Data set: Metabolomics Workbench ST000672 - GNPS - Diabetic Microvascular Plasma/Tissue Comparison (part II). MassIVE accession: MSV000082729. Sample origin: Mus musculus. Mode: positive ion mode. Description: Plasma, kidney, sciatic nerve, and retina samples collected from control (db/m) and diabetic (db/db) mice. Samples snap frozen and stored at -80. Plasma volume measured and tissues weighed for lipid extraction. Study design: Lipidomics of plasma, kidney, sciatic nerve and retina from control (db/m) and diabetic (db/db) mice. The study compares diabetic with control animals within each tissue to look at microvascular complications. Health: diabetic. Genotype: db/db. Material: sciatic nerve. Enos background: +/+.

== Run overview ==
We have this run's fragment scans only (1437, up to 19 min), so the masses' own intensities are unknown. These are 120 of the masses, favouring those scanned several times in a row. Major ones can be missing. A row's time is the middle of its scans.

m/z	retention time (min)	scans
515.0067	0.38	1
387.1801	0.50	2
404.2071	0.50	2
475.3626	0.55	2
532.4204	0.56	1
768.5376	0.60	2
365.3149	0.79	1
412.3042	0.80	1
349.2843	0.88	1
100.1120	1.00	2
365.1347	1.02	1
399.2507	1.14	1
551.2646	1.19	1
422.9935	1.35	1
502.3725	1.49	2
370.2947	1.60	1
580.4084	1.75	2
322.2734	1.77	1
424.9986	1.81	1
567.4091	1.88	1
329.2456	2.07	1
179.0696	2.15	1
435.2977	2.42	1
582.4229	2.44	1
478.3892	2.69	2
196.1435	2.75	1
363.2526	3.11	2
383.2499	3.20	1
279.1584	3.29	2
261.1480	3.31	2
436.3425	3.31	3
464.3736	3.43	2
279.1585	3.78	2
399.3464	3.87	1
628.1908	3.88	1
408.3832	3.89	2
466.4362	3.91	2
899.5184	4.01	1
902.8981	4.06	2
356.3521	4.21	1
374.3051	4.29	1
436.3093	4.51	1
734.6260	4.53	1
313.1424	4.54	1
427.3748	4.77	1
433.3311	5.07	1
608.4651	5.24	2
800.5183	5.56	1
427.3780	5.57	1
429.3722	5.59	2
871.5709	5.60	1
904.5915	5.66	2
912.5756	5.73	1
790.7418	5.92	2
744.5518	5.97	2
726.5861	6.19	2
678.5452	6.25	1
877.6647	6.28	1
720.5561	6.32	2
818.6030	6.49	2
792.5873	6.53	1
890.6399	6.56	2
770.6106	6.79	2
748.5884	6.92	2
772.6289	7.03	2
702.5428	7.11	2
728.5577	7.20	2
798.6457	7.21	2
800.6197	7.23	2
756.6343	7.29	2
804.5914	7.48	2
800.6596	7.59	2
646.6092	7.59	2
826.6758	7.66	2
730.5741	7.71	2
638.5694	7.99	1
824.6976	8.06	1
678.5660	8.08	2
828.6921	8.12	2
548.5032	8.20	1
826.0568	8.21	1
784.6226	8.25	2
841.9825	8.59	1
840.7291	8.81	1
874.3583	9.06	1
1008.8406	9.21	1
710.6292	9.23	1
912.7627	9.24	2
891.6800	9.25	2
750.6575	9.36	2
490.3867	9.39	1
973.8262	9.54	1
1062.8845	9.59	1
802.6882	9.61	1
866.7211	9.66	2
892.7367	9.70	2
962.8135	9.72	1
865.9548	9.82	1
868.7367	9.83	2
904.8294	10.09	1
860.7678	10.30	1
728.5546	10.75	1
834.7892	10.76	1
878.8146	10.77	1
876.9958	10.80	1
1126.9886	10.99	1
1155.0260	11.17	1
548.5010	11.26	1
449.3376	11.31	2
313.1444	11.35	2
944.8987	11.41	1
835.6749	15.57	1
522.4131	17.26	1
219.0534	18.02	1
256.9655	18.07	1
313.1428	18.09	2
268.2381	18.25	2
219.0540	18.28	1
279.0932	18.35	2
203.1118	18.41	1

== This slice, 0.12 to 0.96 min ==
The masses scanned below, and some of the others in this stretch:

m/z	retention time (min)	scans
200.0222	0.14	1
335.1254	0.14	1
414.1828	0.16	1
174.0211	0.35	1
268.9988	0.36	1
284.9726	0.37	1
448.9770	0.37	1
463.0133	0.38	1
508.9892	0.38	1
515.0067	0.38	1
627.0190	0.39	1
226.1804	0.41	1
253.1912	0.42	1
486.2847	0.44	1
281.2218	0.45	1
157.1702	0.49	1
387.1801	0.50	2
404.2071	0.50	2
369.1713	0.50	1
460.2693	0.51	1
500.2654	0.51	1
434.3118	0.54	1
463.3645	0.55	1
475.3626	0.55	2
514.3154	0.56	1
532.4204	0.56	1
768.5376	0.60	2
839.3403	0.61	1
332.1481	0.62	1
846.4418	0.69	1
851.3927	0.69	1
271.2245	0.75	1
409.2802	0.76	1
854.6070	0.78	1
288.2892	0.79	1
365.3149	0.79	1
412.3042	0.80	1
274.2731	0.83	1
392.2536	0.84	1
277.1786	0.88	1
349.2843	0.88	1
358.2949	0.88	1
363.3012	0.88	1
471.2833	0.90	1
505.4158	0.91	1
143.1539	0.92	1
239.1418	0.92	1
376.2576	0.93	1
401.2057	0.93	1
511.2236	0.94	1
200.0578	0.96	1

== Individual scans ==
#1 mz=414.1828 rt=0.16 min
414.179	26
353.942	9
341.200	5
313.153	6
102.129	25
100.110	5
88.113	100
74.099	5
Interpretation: By mass alone: 102.129 C6H16N+, 88.113 C5H14N+. Formula candidates: C22H28N3O3S+ 0.16. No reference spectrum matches.

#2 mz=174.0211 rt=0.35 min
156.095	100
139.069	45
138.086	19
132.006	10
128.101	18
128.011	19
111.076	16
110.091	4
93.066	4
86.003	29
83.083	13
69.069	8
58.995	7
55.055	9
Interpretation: By mass alone: 55.055 C4H7+. No formula scored well. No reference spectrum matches.

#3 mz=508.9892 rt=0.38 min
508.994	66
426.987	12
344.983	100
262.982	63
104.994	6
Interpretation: Likely inorganic or metal-containing ion.

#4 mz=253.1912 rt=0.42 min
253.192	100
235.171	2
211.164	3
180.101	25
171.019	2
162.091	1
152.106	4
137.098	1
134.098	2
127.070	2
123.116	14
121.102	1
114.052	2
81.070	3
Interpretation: By mass alone: 134.098 C9H12N+, 121.102 C9H13+, 81.070 C6H9+. No formula scored well. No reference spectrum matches.

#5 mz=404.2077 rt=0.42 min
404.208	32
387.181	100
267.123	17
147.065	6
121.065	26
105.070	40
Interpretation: Ion C22H30NO6+, likely [M+NH4]+ of C22H26O6; structure open.
Peak formulas, by exact mass: 105.070 C8H9+ | 121.065 C8H9O+ | 147.065 C6H11O4+ | 267.123 C14H19O5+ loss of C8H11NO | 387.181 C22H27O6+ loss of NH3 | 404.208 C22H30NO6+ precursor
Structure candidates for C22H26O6 [M+NH4]+, most likely first: Cc1ccc(C2OC3COC(c4ccc(C)cc4)OC3C(C(O)CO)O2)cc1: 0.47 | Cc1cccc(C2OC3COC(c4cccc(C)c4)OC3C(C(O)CO)O2)c1: 0.06 | Cc1ccccc1C1OC2COC(c3ccccc3C)OC2C(C(O)CO)O1: 0.05 | Cc1ccc(C2OCC(C3OC(c4ccc(C)cc4)OC3C(O)CO)O2)cc1: 0.04 | other: 0.38

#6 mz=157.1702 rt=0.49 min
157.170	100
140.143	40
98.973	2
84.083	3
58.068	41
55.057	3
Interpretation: Best ion formula, uncertain: C9H21N2+. This scan alone may not settle the call.

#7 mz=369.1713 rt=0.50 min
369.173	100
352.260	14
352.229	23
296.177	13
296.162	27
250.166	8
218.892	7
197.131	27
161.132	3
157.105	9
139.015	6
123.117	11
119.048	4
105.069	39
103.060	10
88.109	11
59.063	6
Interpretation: Best ion formula, uncertain: C22H25O5+. This ion alone may not settle the call.

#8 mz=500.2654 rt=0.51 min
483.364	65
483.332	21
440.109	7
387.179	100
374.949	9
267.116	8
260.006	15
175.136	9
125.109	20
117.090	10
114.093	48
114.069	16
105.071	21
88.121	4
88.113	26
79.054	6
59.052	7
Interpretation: By mass alone: 88.113 C5H14N+, 79.054 C6H7+. No formula scored well. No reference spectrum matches.

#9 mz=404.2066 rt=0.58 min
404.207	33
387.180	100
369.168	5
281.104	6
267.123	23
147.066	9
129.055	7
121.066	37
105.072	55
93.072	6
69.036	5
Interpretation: Ion C22H30NO6+, likely [M+NH4]+ of C22H26O6; structure open.
Peak formulas, by exact mass: 121.066 C8H9O+ | 129.055 C6H9O3+ | 147.066 C6H11O4+ | 267.123 C14H19O5+ loss of C8H11NO | 281.104 C14H17O6+ loss of C8H13N | 369.168 C22H25O5+ loss of H2O + NH3 | 387.180 C22H27O6+ loss of NH3 | 404.207 C22H30NO6+ precursor
Structure candidates for C22H26O6 [M+NH4]+, most likely first: Cc1ccc(C2OC3COC(c4ccc(C)cc4)OC3C(C(O)CO)O2)cc1: 0.47 | Cc1cccc(C2OC3COC(c4cccc(C)c4)OC3C(C(O)CO)O2)c1: 0.06 | Cc1ccccc1C1OC2COC(c3ccccc3C)OC2C(C(O)CO)O1: 0.05 | Cc1ccc(C2OCC(C3OC(c4ccc(C)cc4)OC3C(O)CO)O2)cc1: 0.04 | other: 0.38

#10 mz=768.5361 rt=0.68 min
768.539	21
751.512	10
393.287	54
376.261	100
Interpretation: Ion C42H70N7O6+, likely [2M+NH4]+ of C21H33N3O3; structure open. This ion alone may not settle the call.
Peak formulas, by exact mass: 376.261 C21H34N3O3+ | 393.287 C21H37N4O3+ | 751.512 C42H67N6O6+ loss of NH3 | 768.539 C42H70N7O6+ precursor

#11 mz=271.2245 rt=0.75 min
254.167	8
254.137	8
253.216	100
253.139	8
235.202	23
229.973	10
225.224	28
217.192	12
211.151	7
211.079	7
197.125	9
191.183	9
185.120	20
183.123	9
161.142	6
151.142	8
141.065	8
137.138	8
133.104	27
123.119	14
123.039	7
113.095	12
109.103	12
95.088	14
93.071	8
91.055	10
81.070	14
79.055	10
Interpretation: Precursor loses H2O to 253.216. Formula candidates: C16H31O3+ 0.80. Assuming C16H31O3+: peaks explained: 253.216 C16H29O2+, 93.071 C7H9+, 91.055 C7H7+, 81.070 C6H9+, 79.055 C6H7+. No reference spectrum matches.

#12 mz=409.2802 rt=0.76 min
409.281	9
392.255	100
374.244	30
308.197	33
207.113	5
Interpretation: Best ion formula, uncertain: C21H37N4O4+.
Peak formulas, by exact mass: 207.113 C11H15N2O2+ | 308.197 C16H26N3O3+ loss of C5H11NO | 374.244 C21H32N3O3+ loss of H2O + NH3 | 392.255 C21H34N3O4+ loss of NH3 | 409.281 C21H37N4O4+ precursor

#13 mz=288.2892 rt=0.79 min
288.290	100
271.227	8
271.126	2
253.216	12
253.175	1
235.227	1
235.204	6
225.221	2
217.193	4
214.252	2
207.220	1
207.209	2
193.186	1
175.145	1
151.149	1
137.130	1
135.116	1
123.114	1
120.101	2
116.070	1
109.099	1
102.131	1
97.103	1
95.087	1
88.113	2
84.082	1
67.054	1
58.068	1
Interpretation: By mass alone: 120.101 C5H14NO2+, 84.082 C5H10N+, 67.054 C5H7+. No formula scored well. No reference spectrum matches.

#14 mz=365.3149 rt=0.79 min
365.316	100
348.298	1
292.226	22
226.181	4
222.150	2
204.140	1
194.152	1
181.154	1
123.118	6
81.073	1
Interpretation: Ion C22H41N2O2+, likely [M+H]+ of C22H40N2O2; structure open.
Peak formulas, by exact mass: 123.118 C9H15+ | 222.150 C13H20NO2+ loss of C9H21N | 226.181 C13H24NO2+ loss of C9H17N | 292.226 C18H30NO2+ loss of C4H11N | 365.316 C22H41N2O2+ precursor
Structure candidates for C22H40N2O2 [M+H]+, most likely first: CCC(C)(CC)C1C(=O)N(C2CC(C)(C)NC(C)(C)C2)C(=O)C1C(C)C: 0.06 | CCCCCCCCCC1CC(=O)N(C2CC(C)(C)NC(C)(C)C2)C1=O (in silico): 0.04 | other: 0.90

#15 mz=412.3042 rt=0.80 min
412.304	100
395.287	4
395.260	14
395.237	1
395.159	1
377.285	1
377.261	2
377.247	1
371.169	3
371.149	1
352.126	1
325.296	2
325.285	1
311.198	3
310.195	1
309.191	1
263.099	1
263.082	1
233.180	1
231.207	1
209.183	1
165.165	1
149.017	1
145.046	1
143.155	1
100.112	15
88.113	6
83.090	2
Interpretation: By mass alone: 165.165 C12H21+, 143.155 C8H19N2+, 100.112 C6H14N+, 88.113 C5H14N+. No formula scored well. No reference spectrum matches.

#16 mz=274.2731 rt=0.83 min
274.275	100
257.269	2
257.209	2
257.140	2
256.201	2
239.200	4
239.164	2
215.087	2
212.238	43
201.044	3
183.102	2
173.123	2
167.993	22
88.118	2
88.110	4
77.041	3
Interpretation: Best ion formula, uncertain: C16H36NO2+.
Peak formulas, by exact mass: 212.238 C14H30N+ loss of C2H6O2 | 274.275 C16H36NO2+ precursor

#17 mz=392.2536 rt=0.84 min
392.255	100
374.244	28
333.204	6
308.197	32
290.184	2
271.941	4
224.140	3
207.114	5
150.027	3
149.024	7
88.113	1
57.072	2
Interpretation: Composition C21H34N3O4+; not identified further.
Peak formulas, by exact mass: 88.113 C5H14N+ | 149.024 C8H5O3+ | 207.114 C11H15N2O2+ loss of C10H19NO2 | 224.140 C11H18N3O2+ loss of C10H16O2 | 308.197 C16H26N3O3+ loss of C5H8O | 374.244 C21H32N3O3+ loss of H2O | 392.255 C21H34N3O4+ precursor

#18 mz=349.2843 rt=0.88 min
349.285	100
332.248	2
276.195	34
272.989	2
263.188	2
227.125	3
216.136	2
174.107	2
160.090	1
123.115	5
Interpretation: Ion C21H37N2O2+, likely [M+H]+ of C21H36N2O2; structure open. This scan alone may not settle the call.
Peak formulas, by exact mass: 276.195 C17H26NO2+ loss of C4H11N | 349.285 C21H37N2O2+ precursor

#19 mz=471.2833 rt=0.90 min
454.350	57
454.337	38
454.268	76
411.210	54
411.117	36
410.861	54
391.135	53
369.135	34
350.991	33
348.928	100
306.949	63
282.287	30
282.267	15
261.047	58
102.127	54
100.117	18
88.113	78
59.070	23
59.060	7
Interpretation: By mass alone: 102.127 C6H16N+, 88.113 C5H14N+, 59.060 C2H7N2+. No formula scored well. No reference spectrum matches.

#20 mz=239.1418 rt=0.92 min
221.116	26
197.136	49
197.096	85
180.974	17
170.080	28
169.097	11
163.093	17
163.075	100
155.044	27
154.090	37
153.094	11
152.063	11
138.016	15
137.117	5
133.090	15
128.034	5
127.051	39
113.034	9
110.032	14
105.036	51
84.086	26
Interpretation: Precursor loses C3H6 to 197.096. No formula scored well. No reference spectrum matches.

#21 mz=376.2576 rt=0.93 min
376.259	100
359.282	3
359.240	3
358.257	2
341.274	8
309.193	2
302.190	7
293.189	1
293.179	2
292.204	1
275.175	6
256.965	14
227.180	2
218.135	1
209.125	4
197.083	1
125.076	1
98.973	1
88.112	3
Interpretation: Best ion formula, uncertain: C21H34N3O3+. This spectrum alone may not be enough to confirm it.

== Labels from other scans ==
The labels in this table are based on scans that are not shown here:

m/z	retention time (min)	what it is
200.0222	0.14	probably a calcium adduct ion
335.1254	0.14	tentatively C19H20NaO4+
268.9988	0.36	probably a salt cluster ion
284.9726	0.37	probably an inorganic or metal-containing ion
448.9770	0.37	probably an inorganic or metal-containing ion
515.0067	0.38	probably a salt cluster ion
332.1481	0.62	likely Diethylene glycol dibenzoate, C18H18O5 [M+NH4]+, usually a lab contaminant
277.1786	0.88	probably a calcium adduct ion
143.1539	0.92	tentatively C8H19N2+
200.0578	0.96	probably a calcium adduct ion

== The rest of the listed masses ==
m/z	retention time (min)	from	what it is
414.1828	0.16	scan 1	unknown
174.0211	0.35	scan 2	unknown
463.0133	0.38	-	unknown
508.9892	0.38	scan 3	probably an inorganic or metal-containing ion
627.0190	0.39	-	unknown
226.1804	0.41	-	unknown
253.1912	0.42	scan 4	unknown
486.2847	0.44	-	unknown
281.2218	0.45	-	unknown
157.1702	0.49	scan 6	tentatively C9H21N2+
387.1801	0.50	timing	probably [M+H]+ of the molecule that gives 404.2071 (C22H26O6)
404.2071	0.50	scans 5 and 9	probably C22H26O6 [M+NH4]+
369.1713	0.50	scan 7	tentatively C22H25O5+
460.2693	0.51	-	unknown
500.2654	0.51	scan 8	unknown
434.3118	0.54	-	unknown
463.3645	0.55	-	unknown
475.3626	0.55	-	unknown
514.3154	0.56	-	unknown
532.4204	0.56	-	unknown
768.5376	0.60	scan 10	probably C21H33N3O3 [2M+NH4]+
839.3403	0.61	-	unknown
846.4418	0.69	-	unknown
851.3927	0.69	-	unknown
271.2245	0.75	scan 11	unknown
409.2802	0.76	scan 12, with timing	tentatively C21H37N4O4+, though it may just be [M+2Na-H]+ of the molecule that gives 365.3149 (C22H40N2O2)
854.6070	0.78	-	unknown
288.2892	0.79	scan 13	unknown
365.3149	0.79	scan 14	probably C22H40N2O2 [M+H]+
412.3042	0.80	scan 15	unknown
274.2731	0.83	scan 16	tentatively C16H36NO2+
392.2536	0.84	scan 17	C21H34N3O4+
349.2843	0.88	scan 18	probably C21H36N2O2 [M+H]+
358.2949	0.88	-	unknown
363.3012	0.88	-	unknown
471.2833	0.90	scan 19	unknown
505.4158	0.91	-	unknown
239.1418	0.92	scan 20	unknown
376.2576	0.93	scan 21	tentatively C21H34N3O3+
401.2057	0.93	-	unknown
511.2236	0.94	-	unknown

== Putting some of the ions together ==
- At 0.50 min, 2 masses probably come from one molecule, C22H26O6: 404.2071 [M+NH4]+ and 387.1801 [M+H]+.